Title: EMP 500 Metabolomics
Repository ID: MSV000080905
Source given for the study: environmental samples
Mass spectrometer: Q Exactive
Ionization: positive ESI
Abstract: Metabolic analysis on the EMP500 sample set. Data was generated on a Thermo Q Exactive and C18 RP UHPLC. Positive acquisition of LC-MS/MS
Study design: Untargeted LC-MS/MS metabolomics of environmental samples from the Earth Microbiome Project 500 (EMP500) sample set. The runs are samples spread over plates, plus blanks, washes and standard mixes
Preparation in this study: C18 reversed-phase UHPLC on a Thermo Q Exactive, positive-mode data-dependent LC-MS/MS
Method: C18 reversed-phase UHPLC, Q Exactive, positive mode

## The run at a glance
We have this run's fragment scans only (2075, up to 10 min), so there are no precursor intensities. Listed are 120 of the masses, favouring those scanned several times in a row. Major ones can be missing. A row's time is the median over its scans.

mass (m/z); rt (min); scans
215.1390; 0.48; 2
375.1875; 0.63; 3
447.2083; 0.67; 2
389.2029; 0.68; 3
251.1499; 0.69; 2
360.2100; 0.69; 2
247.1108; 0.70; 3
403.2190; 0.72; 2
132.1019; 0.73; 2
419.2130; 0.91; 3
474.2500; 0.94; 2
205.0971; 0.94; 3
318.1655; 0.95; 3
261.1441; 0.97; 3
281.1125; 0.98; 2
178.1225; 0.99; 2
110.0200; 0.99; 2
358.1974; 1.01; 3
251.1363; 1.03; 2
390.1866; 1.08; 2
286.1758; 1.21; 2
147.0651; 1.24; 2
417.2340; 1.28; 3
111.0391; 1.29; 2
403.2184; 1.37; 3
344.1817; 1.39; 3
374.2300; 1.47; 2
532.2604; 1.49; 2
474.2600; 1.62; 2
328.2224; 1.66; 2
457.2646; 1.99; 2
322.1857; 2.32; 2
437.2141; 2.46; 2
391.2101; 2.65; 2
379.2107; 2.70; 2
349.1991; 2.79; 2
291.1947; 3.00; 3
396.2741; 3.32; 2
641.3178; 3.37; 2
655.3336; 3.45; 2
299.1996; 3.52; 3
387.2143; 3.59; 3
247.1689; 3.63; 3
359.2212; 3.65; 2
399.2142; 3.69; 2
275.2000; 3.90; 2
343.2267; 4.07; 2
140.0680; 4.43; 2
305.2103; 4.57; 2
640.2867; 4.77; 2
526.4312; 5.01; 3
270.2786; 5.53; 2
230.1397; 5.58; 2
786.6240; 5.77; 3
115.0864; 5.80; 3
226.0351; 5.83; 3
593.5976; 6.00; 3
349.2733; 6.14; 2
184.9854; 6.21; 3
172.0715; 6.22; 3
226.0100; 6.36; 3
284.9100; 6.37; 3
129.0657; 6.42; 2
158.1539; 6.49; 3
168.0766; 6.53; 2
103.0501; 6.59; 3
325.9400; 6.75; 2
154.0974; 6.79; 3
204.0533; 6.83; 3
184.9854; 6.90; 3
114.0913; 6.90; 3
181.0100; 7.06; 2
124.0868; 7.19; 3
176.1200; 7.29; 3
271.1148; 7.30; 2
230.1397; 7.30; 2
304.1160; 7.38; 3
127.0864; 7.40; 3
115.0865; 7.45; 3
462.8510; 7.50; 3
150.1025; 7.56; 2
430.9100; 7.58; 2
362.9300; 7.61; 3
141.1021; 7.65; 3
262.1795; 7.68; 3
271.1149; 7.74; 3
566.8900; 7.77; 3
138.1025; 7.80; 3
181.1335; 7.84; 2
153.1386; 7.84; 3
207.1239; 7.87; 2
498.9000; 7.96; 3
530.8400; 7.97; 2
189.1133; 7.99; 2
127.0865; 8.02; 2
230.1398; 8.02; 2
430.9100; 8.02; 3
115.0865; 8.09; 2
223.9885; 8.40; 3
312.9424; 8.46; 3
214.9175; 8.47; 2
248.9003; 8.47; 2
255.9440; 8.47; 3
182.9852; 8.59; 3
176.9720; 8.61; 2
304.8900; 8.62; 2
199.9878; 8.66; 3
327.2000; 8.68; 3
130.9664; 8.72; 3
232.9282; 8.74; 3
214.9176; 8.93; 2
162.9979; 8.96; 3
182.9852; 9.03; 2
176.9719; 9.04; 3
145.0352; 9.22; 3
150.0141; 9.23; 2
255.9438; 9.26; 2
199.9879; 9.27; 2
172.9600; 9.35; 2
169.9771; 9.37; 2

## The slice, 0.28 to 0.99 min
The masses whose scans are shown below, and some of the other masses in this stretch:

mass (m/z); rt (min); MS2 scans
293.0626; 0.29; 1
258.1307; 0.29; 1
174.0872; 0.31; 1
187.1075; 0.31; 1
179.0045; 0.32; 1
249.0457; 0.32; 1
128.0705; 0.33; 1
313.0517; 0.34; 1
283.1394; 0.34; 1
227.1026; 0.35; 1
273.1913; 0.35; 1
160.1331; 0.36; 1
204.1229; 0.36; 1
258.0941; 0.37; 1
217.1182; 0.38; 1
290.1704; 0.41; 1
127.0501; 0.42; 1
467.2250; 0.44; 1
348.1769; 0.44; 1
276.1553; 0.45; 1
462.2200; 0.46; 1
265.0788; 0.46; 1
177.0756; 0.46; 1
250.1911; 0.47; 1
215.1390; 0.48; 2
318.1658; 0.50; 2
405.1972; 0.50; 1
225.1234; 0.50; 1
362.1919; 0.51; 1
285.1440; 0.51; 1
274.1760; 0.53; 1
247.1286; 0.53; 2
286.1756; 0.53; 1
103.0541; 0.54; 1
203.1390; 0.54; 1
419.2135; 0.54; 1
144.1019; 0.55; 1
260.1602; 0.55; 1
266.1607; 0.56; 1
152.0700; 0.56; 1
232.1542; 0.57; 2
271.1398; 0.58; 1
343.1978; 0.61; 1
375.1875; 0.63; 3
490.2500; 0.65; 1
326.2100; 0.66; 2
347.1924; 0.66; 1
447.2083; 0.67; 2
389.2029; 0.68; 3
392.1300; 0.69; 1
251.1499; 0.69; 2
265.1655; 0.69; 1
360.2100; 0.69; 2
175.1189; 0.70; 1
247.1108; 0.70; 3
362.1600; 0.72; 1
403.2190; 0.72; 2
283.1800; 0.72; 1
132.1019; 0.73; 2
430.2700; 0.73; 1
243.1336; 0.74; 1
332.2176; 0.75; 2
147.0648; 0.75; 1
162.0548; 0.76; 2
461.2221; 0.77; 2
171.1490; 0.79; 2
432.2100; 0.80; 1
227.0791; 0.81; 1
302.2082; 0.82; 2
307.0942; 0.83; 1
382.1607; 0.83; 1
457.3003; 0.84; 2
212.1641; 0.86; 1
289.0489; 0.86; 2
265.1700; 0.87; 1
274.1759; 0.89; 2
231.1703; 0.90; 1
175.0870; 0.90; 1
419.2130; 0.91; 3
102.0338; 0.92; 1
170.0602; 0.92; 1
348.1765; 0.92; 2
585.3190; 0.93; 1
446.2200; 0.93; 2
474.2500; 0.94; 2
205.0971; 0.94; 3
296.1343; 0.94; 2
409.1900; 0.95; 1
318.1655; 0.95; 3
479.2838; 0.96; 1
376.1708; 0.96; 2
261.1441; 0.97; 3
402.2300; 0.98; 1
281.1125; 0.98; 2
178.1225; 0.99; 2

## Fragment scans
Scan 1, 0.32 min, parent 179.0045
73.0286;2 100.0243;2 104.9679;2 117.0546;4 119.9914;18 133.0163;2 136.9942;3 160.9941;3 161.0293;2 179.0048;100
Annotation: Neutral losses: H2O to 160.9941, C2H2O to 136.9942. No formula scored well. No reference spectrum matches.

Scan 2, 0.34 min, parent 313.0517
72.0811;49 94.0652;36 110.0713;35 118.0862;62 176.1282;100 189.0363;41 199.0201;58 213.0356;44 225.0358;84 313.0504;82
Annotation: Low-mass fragments fit 94.0652 C6H8N+, 72.0811 C4H10N+. No formula scored well. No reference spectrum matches.

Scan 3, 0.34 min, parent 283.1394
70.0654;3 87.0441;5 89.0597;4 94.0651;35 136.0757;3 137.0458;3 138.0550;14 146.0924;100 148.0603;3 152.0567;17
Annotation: Likely formula C12H18N4O4 ([M+H]+, ion C12H19N4O4+). (p = 0.85). Class: Peptidomimetics. This scan alone may not settle the call.
Peak assignments: 87.0441: C4H7O2+; 94.0651: C6H8N+; 138.0550: C7H8NO2+; 146.0924: C5H12N3O2+
Candidates for C12H18N4O4 [M+H]+, with the chance of each: 0.18 CC(=O)NCCC(=O)NC(Cc1cncn1C)C(=O)O (in silico); 0.82 other

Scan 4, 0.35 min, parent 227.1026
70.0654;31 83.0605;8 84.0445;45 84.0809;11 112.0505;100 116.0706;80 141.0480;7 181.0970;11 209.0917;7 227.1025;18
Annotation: Likely formula C10H14N2O4 ([M+H]+, ion C10H15N2O4+). (p = 0.86).
Peak assignments: 70.0654: C4H8N+; 83.0605: C4H7N2+; 84.0445: C4H6NO+; 84.0809: C5H10N+; 116.0706: C5H10NO2+; 181.0970: C9H13N2O2+ (CH2O2 lost); 209.0917: C10H13N2O3+ (H2O lost); 227.1025: C10H15N2O4+ precursor
Candidates for C10H14N2O4 [M+H]+, with the chance of each: 0.29 PyroGlu-Pro, O=C1CCC(C(=O)N2CCCC2C(=O)O)N1; 0.71 other

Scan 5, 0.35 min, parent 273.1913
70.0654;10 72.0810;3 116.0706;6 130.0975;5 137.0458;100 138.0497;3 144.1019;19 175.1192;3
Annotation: The ion is C12H25N4O3+. This scan alone may not settle the call. (p = 0.94).
Peak assignments: 70.0654: C4H8N+; 116.0706: C5H10NO2+; 130.0975: C5H12N3O+; 137.0458: C5H5N4O+; 144.1019: C7H14NO2+

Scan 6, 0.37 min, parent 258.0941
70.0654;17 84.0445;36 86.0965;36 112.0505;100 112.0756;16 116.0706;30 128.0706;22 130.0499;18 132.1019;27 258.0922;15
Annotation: Best ion formula, uncertain: C9H17NNaO6+. This ion alone may not settle the call. (p = 0.86).
Peak assignments: 70.0654: C4H8N+; 84.0445: C4H6NO+; 86.0965: C5H12N+; 112.0756: C6H10NO+; 116.0706: C5H10NO2+; 128.0706: C6H10NO2+; 130.0499: C5H8NO3+; 132.1019: C6H14NO2+; 258.0922: C9H17NNaO6+ precursor

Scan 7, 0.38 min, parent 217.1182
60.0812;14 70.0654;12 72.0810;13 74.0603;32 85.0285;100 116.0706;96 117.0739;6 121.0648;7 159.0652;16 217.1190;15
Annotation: Likely formula C9H16N2O4 ([M+H]+, ion C9H17N2O4+). (p = 0.86). Class: Carboxylic acids and derivatives.
Peak assignments: 60.0812: C3H10N+; 70.0654: C4H8N+; 72.0810: C4H10N+; 74.0603: C3H8NO+; 85.0285: C4H5O2+; 116.0706: C5H10NO2+; 121.0648: C8H9O+; 159.0652: C7H11O4+ (C2H6N2 lost); 217.1190: C9H17N2O4+ precursor

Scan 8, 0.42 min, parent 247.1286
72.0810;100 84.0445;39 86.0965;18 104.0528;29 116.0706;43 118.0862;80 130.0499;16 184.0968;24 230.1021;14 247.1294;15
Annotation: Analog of gamma-Glutamylleucine (CC(C)CC(NC(=O)CCC(N)C(=O)O)C(=O)O); mass difference -14.0157, -CH2. So [M+H]+ of C10H18N2O5. The scaffold is a hypothesis.
Peak assignments: 72.0810: C4H10N+; 84.0445: C4H6NO+; 86.0965: C5H12N+; 118.0862: C5H12NO2+; 130.0499: C5H8NO3+; 184.0968: C9H14NO3+ (CH5NO2 lost); 230.1021: C10H16NO5+ (NH3 lost); 247.1294: C10H19N2O5+ precursor

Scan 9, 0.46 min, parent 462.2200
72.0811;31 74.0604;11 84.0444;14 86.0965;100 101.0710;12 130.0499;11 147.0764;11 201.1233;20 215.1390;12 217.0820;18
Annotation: Best ion formula, uncertain: C18H32N5O9+. (p = 0.59).
Peak assignments: 72.0811: C4H10N+; 74.0604: C3H8NO+; 84.0444: C4H6NO+; 86.0965: C5H12N+; 101.0710: C4H9N2O+; 130.0499: C5H8NO3+; 147.0764: C5H11N2O3+; 201.1233: C9H17N2O3+; 215.1390: C10H19N2O3+; 217.0820: C8H13N2O5+

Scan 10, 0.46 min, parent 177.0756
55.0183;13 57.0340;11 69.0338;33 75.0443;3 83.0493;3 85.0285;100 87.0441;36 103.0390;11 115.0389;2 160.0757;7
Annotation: Likely formula C7H12O5 ([M+H]+, ion C7H13O5+). (p = 0.86).
Peak assignments: 55.0183: C3H3O+; 57.0340: C3H5O+; 69.0338: C4H5O+; 85.0285: C4H5O2+ (C3H8O3 lost); 87.0441: C4H7O2+ (C3H6O3 lost); 103.0390: C4H7O3+ (C3H6O2 lost)

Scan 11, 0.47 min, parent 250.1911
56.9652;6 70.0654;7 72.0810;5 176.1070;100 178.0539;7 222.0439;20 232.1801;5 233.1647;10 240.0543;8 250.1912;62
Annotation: Likely formula C14H23N3O ([M+H]+, ion C14H24N3O+). (p = 0.82).
Peak assignments: 70.0654: C4H8N+; 72.0810: C4H10N+; 176.1070: C11H14NO+ (C3H10N2 lost); 232.1801: C14H22N3+ (H2O lost); 233.1647: C14H21N2O+ (NH3 lost); 250.1912: C14H24N3O+ precursor

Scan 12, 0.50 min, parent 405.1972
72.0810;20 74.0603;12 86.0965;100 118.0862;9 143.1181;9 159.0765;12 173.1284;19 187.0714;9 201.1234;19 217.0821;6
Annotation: Likely formula C16H28N4O8 ([M+H]+, ion C16H29N4O8+). (p = 0.98).
Peak assignments: 72.0810: C4H10N+; 74.0603: C3H8NO+; 86.0965: C5H12N+; 118.0862: C5H12NO2+; 143.1181: C7H15N2O+; 159.0765: C6H11N2O3+; 173.1284: C8H17N2O2+; 187.0714: C7H11N2O4+; 201.1234: C9H17N2O3+; 217.0821: C8H13N2O5+

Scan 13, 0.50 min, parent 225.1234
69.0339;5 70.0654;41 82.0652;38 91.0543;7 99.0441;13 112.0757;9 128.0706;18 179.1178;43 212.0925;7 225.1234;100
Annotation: Likely formula C11H16N2O3 ([M+H]+, ion C11H17N2O3+). (p = 0.92).
Peak assignments: 69.0339: C4H5O+; 70.0654: C4H8N+; 82.0652: C5H8N+; 91.0543: C7H7+; 99.0441: C5H7O2+; 112.0757: C6H10NO+; 128.0706: C6H10NO2+ (C5H7NO lost); 179.1178: C10H15N2O+ (CH2O2 lost); 225.1234: C11H17N2O3+ precursor
Candidates for C11H16N2O3 [M+H]+, with the chance of each: 0.17 O=C(O)C1CCCN1C(=O)C1=NCCCC1 (in silico); 0.03 CC=C(C=NC)C(=O)N1CCCC1C(=O)O; 0.80 other

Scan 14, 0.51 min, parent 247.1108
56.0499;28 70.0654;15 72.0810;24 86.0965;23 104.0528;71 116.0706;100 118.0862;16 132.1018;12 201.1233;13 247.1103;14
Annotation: The ion is C10H19N2O3S+. (p = 1.00). Class: Carboxylic acids and derivatives.
Peak assignments: 56.0499: C3H6N+; 70.0654: C4H8N+; 72.0810: C4H10N+; 86.0965: C5H12N+; 104.0528: C4H10NS+; 116.0706: C5H10NO2+; 118.0862: C5H12NO2+; 132.1018: C6H14NO2+; 201.1233: C9H17N2O3+ (CH2S lost); 247.1103: C10H19N2O3S+ precursor

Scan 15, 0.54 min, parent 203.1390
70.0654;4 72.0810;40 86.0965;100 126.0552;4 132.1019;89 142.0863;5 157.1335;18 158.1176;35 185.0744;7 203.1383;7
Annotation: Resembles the [M+H]+ spectrum of Gly-Ile (CCC(C)C(NC(=O)CN)C(=O)O, m/z 189.1234); the precursor differs by +CH2. That gives C9H18N2O3 ([M+H]+). The link is tentative.
Peak assignments: 70.0654: C4H8N+; 72.0810: C4H10N+; 86.0965: C5H12N+; 126.0552: C6H8NO2+; 132.1019: C6H14NO2+ (C3H5NO lost); 157.1335: C8H17N2O+ (CH2O2 lost); 158.1176: C8H16NO2+ (CH3NO lost); 203.1383: C9H19N2O3+ precursor

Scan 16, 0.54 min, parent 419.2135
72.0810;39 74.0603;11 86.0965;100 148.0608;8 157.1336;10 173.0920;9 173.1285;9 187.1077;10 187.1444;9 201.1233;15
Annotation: Likely formula C17H30N4O8 ([M+H]+, ion C17H31N4O8+). (p = 0.95).
Peak assignments: 72.0810: C4H10N+; 74.0603: C3H8NO+; 86.0965: C5H12N+; 148.0608: C5H10NO4+; 157.1336: C8H17N2O+; 173.0920: C7H13N2O3+; 173.1285: C8H17N2O2+; 187.1077: C8H15N2O3+; 187.1444: C9H19N2O2+; 201.1233: C9H17N2O3+

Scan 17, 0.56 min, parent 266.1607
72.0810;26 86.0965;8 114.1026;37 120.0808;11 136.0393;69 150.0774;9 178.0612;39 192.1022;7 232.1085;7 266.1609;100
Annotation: The ion is C12H20N5O2+. (p = 0.93).
Peak assignments: 72.0810: C4H10N+; 86.0965: C5H12N+; 114.1026: C5H12N3+; 120.0808: C8H10N+; 136.0393: C7H6NO2+; 150.0774: C6H8N5+; 178.0612: C8H8N3O2+ (C4H12N2 lost); 266.1609: C12H20N5O2+ precursor

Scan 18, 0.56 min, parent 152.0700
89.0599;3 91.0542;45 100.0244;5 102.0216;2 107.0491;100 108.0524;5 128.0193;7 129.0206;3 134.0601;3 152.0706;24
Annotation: The ion is C8H10NO2+. (p = 1.00).
Peak assignments: 91.0542: C7H7+ (CH3NO2 lost); 107.0491: C7H7O+ (CH3NO lost); 152.0706: C8H10NO2+ precursor

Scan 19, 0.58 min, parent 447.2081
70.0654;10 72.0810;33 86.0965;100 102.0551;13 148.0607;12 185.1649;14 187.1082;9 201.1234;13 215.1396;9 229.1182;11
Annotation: Likely formula C18H30N4O9 ([M+H]+, ion C18H31N4O9+). (p = 0.91).
Peak assignments: 70.0654: C4H8N+; 72.0810: C4H10N+; 86.0965: C5H12N+; 102.0551: C4H8NO2+; 148.0607: C5H10NO4+; 185.1649: C10H21N2O+; 187.1082: C8H15N2O3+; 201.1234: C9H17N2O3+; 215.1396: C10H19N2O3+; 229.1182: C10H17N2O4+

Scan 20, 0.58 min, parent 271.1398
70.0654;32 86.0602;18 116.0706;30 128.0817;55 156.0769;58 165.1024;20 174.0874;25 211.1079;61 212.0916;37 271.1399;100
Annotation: Likely formula C11H18N4O4 ([M+H]+, ion C11H19N4O4+). (p = 0.98).
Peak assignments: 70.0654: C4H8N+; 86.0602: C4H8NO+; 116.0706: C5H10NO2+; 128.0817: C5H10N3O+; 156.0769: C6H10N3O2+; 165.1024: C9H13N2O+; 174.0874: C6H12N3O3+ (C5H7NO lost); 211.1079: C10H15N2O3+ (CH4N2O lost); 212.0916: C10H14NO4+ (CH5N3 lost); 271.1399: C11H19N4O4+ precursor
Candidates for C11H18N4O4 [M+H]+, with the chance of each: 0.19 N=C(N)NCCCC(=O)C(=O)N1CCCC1C(=O)O (in silico); 0.81 other

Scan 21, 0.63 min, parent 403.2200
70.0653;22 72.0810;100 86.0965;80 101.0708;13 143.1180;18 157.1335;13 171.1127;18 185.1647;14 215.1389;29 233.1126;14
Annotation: Best ion formula, uncertain: C17H31N4O7+. (p = 0.53).
Peak assignments: 70.0653: C4H8N+; 72.0810: C4H10N+; 86.0965: C5H12N+; 101.0708: C4H9N2O+; 143.1180: C7H15N2O+; 157.1335: C8H17N2O+; 171.1127: C8H15N2O2+; 185.1647: C10H21N2O+; 215.1389: C10H19N2O3+; 233.1126: C9H17N2O5+

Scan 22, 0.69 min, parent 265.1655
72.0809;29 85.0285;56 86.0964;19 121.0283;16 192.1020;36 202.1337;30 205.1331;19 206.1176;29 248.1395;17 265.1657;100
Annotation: Formula C13H20N4O2 ([M+H]+), rings plus double bonds: 6. No structure assigned.
Peak assignments: 72.0809: C4H10N+; 85.0285: C4H5O2+; 86.0964: C5H12N+; 121.0283: C7H5O2+; 192.1020: C11H14NO2+ (C2H7N3 lost); 202.1337: C12H16N3+ (CH5NO2 lost); 205.1331: C12H17N2O+ (CH4N2O lost); 206.1176: C12H16NO2+ (CH5N3 lost); 248.1395: C13H18N3O2+ (NH3 lost); 265.1657: C13H21N4O2+ precursor

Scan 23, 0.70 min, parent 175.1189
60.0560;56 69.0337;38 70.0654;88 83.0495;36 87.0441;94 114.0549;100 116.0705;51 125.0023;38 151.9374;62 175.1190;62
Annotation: Likely formula C6H14N4O2 ([M+H]+, ion C6H15N4O2+). (p = 0.94).
Peak assignments: 69.0337: C4H5O+; 70.0654: C4H8N+; 87.0441: C4H7O2+ (C2H8N4 lost); 114.0549: C5H8NO2+ (CH7N3 lost); 116.0705: C5H10NO2+ (CH5N3 lost); 175.1190: C6H15N4O2+ precursor
Candidates for C6H14N4O2 [M+H]+, with the chance of each: 0.24 Arginine, NC(N)=NCCCC(N)C(=O)O; 0.76 other

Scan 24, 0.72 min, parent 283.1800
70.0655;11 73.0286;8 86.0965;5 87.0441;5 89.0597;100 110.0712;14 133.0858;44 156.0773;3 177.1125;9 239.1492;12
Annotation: Low-mass fragments fit 89.0597 C4H9O2+, 73.0286 C3H5O2+, 70.0655 C4H8N+. Possible markers: 89.0597 (polyethylene glycol unit). Ranked ion formulas (unconfirmed): C10H27N4O3S+, score 0.22. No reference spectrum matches.

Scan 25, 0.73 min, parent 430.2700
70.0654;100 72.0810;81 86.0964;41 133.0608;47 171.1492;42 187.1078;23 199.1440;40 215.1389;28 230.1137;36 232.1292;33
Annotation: Low-mass fragments fit 86.0964 C5H12N+, 72.0810 C4H10N+, 70.0654 C4H8N+. Possible markers: 86.0964 (leucine or isoleucine immonium), 70.0654 (proline immonium). Ranked ion formulas (unconfirmed): C24H36N3O4+, score 0.32. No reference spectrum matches.

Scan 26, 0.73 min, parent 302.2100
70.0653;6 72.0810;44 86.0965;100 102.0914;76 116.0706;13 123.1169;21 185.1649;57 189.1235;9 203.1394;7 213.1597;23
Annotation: Low-mass fragments fit 123.1169 C9H15+, 116.0706 C5H10NO2+, 102.0914 C5H12NO+, 86.0965 C5H12N+, 72.0810 C4H10N+, 70.0653 C4H8N+. Possible markers: 86.0965 (leucine or isoleucine immonium). No formula scored well. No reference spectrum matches.

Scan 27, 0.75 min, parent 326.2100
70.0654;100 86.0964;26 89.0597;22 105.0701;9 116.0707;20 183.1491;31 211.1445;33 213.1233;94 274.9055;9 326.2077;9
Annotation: Low-mass fragments fit 116.0707 C5H10NO2+, 105.0701 C8H9+, 89.0597 C4H9O2+, 86.0964 C5H12N+, 70.0654 C4H8N+. Possible markers: 89.0597 (polyethylene glycol unit), 86.0964 (leucine or isoleucine immonium), 70.0654 (proline immonium). No formula scored well. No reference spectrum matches.

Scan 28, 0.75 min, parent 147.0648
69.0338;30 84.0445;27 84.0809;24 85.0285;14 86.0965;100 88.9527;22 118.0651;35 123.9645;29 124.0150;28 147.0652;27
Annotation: Low-mass fragments fit 85.0285 C4H5O2+, 84.0809 C5H10N+, 84.0445 C4H6NO+, 69.0338 C4H5O+. Possible markers: 84.0809 (lysine or pipecolate immonium), 84.0445 (glutamate or glutamine fragment). No formula scored well. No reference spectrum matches.

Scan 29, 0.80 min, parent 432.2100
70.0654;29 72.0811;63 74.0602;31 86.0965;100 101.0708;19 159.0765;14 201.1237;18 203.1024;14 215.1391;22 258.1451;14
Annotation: Best ion formula, uncertain: C17H30N5O8+. This scan alone may not settle the call. (p = 0.51).
Peak assignments: 70.0654: C4H8N+; 72.0811: C4H10N+; 74.0602: C3H8NO+; 86.0965: C5H12N+; 101.0708: C4H9N2O+; 159.0765: C6H11N2O3+; 201.1237: C9H17N2O3+; 203.1024: C8H15N2O4+; 215.1391: C10H19N2O3+; 258.1451: C11H20N3O4+

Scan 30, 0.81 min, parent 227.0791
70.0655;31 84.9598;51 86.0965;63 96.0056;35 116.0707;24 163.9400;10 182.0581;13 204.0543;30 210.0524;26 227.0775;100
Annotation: Neutral losses: NH3 to 210.0524, CH3NO to 182.0581. Low-mass fragments fit 116.0707 C5H10NO2+, 86.0965 C5H12N+, 70.0655 C4H8N+. Possible markers: 86.0965 (leucine or isoleucine immonium), 70.0655 (proline immonium). No formula scored well. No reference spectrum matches.

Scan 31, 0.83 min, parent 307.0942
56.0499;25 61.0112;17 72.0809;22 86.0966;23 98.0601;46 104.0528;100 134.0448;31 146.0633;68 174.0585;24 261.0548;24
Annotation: Likely formula C11H18N2O6S ([M+H]+, ion C11H19N2O6S+). (p = 0.97). Class: Carboxylic acids and derivatives.
Peak assignments: 56.0499: C3H6N+; 61.0112: C2H5S+; 72.0809: C4H10N+; 86.0966: C5H12N+; 98.0601: C5H8NO+; 104.0528: C4H10NS+; 134.0448: C4H8NO4+; 146.0633: C6H12NOS+; 174.0585: C7H12NO2S+; 261.0548: C9H13N2O5S+ (C2H6O lost)
Candidates for C11H18N2O6S [M+H]+, with the chance of each: 0.19 CSCCC(NC(C)=O)C(=O)NC(CC(=O)O)C(=O)O (in silico); 0.81 other

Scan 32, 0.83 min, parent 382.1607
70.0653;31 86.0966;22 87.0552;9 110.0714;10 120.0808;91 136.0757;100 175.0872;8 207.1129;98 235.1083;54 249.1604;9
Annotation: Likely formula C17H23N3O7 ([M+H]+, ion C17H24N3O7+). (p = 0.97).
Peak assignments: 70.0653: C4H8N+; 86.0966: C5H12N+; 87.0552: C3H7N2O+; 110.0714: C5H8N3+; 120.0808: C8H10N+; 136.0757: C8H10NO+; 175.0872: C10H11N2O+; 207.1129: C11H15N2O2+; 235.1083: C12H15N2O3+; 249.1604: C14H21N2O2+

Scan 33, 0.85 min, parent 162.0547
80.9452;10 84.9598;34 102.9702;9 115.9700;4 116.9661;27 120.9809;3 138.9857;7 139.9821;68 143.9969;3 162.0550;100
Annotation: Reads as magnesium adduct ion (MgC3H12N3OS+). (p = 0.56)

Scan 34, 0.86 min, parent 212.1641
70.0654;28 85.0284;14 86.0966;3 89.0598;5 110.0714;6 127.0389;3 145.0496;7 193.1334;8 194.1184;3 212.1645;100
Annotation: Likely formula C12H21NO2 ([M+H]+, ion C12H22NO2+). (p = 0.81).
Peak assignments: 70.0654: C4H8N+; 85.0284: C4H5O2+; 86.0966: C5H12N+; 212.1645: C12H22NO2+ precursor

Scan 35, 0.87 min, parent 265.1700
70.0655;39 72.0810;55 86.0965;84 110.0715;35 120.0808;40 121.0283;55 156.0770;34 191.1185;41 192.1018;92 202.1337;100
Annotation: Low-mass fragments fit 120.0808 C8H10N+, 86.0965 C5H12N+, 72.0810 C4H10N+, 70.0655 C4H8N+. Possible markers: 120.0808 (phenylalanine immonium), 86.0965 (leucine or isoleucine immonium), 70.0655 (proline immonium). No formula scored well. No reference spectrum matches.

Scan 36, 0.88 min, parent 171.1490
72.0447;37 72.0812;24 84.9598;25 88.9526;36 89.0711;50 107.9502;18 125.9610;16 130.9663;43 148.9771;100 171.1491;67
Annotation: Best ion formula, uncertain: C9H19N2O+. Much of the strong signal is not assigned to this ion.

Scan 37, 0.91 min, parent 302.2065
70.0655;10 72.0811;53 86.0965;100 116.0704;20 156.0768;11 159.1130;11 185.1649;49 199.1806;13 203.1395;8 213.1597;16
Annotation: [M+H]+ of C14H27N3O4; a weak lead is Ile-Val-Ala, CCC(C)C(N)C(=O)NC(C(=O)NC(C)C(=O)O)C(C)C or something close to it. (p = 0.51).
Peak assignments: 70.0655: C4H8N+; 72.0811: C4H10N+; 86.0965: C5H12N+; 116.0704: C5H10NO2+; 156.0768: C6H10N3O2+; 159.1130: C7H15N2O2+; 185.1649: C10H21N2O+; 199.1806: C11H23N2O+; 203.1395: C9H19N2O3+ (C5H9NO lost); 213.1597: C11H21N2O2+ (C3H7NO2 lost)
Candidates for C14H27N3O4 [M+H]+, with the chance of each: 0.24 Ile-Val-Ala, CCC(C)C(N)C(=O)NC(C(=O)NC(C)C(=O)O)C(C)C; 0.04 Val-Ile-Ala, CCC(C)C(NC(=O)C(N)C(C)C)C(=O)NC(C)C(=O)O; 0.03 Leu-Val-Ala, CC(C)CC(N)C(=O)NC(C(=O)NC(C)C(=O)O)C(C)C; 0.69 other

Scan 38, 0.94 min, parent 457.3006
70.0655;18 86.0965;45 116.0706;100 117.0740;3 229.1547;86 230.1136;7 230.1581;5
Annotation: The ion is C22H41N4O6+. (p = 0.99).
Peak assignments: 70.0655: C4H8N+; 86.0965: C5H12N+; 116.0706: C5H10NO2+; 229.1547: C11H21N2O3+; 230.1136: C9H16N3O4+

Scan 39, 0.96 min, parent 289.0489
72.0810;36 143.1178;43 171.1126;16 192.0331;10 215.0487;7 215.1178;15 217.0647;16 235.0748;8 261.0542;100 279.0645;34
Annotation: Neutral losses: CO to 261.0542. Low-mass fragments fit 72.0810 C4H10N+. Ranked ion formulas (unconfirmed): C12H15Cl2N2O2+, score 0.42. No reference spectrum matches.

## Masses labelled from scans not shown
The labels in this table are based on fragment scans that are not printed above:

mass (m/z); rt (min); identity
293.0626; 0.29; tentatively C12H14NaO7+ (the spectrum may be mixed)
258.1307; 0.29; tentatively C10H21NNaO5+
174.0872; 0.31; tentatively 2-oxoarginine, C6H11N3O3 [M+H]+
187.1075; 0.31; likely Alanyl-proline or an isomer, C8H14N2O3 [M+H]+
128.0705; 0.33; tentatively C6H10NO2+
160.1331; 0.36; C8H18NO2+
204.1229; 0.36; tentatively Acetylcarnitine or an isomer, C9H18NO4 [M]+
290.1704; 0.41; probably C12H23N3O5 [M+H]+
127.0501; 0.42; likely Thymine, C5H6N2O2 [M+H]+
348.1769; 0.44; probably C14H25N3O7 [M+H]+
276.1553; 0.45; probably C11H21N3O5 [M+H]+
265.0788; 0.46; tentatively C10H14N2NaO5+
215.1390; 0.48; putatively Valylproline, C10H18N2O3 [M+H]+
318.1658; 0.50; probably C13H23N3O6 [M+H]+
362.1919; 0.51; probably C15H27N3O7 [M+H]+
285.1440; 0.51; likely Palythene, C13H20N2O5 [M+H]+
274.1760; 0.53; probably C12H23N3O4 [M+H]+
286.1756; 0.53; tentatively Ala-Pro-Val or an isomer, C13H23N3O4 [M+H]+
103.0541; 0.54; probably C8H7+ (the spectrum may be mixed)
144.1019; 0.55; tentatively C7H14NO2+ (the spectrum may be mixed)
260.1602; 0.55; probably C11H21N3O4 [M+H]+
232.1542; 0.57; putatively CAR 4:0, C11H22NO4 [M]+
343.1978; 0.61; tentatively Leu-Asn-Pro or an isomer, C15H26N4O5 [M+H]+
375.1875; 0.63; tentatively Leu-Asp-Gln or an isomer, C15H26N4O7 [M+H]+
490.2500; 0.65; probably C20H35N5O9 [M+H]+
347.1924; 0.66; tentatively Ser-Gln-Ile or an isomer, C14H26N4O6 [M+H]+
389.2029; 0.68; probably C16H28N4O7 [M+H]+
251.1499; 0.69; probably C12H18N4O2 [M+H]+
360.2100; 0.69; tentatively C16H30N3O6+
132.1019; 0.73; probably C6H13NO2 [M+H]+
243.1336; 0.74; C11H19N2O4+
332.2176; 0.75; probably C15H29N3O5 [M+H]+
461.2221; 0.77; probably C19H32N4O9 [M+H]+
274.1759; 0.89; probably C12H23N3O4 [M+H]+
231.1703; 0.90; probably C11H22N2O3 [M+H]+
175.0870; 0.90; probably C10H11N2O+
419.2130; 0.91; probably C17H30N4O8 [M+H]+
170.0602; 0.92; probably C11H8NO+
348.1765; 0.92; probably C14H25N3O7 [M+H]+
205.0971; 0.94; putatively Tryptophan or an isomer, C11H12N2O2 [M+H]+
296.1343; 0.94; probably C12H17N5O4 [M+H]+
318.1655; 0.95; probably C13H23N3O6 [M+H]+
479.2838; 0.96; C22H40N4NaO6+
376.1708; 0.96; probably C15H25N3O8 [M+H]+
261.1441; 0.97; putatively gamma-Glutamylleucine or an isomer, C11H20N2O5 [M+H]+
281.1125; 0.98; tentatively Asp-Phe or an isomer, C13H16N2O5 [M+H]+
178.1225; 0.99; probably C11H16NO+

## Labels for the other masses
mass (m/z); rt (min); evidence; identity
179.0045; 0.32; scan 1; unlabelled
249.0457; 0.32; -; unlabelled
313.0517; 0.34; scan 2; unlabelled
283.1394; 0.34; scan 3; probably C12H18N4O4 [M+H]+
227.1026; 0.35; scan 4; probably C10H14N2O4 [M+H]+
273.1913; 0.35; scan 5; probably C12H25N4O3+
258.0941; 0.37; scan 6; tentatively C9H17NNaO6+
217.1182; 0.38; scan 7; probably C9H16N2O4 [M+H]+
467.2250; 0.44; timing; probably [2M+K]+ of the molecule that gives 215.1390 (putatively Valylproline)
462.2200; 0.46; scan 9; tentatively C18H32N5O9+
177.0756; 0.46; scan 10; probably C7H12O5 [M+H]+
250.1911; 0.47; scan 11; probably C14H23N3O [M+H]+
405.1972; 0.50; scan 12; probably C16H28N4O8 [M+H]+
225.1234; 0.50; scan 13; probably C11H16N2O3 [M+H]+
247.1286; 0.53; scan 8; probably C10H18N2O5 [M+H]+
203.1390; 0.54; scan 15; probably C9H18N2O3 [M+H]+
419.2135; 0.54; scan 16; probably C17H30N4O8 [M+H]+
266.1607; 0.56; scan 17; C12H20N5O2+
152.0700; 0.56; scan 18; C8H10NO2+
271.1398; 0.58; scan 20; probably C11H18N4O4 [M+H]+
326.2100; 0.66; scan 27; unlabelled
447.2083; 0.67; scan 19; probably C18H30N4O9 [M+H]+
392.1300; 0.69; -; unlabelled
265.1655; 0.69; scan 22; probably C13H20N4O2 [M+H]+
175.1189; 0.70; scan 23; probably C6H14N4O2 [M+H]+
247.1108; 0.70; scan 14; C10H19N2O3S+
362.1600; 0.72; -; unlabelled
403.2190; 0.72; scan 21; tentatively C17H31N4O7+
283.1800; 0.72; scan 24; unlabelled
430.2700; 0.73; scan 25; unlabelled
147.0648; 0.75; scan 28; unlabelled
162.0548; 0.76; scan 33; probably a magnesium adduct ion
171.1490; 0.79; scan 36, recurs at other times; tentatively C9H19N2O+ (the spectrum may be mixed) (perhaps background, or a peak's tail)
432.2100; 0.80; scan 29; tentatively C17H30N5O8+
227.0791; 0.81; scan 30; unlabelled
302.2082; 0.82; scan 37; tentatively Ile-Val-Ala or an isomer, C14H27N3O4 [M+H]+
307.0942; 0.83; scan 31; probably C11H18N2O6S [M+H]+
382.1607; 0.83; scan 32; probably C17H23N3O7 [M+H]+
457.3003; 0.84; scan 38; C22H41N4O6+
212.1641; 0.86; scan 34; probably C12H21NO2 [M+H]+
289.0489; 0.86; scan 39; unlabelled
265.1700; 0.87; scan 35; unlabelled
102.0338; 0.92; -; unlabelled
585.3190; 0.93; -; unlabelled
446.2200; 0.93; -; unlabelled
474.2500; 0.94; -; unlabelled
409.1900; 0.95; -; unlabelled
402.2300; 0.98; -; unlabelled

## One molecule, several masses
- At 0.48 min, 2 masses probably come from one molecule, putatively Valylproline (C10H18N2O3): 215.1390 [M+H]+ and 467.2250 [2M+K]+.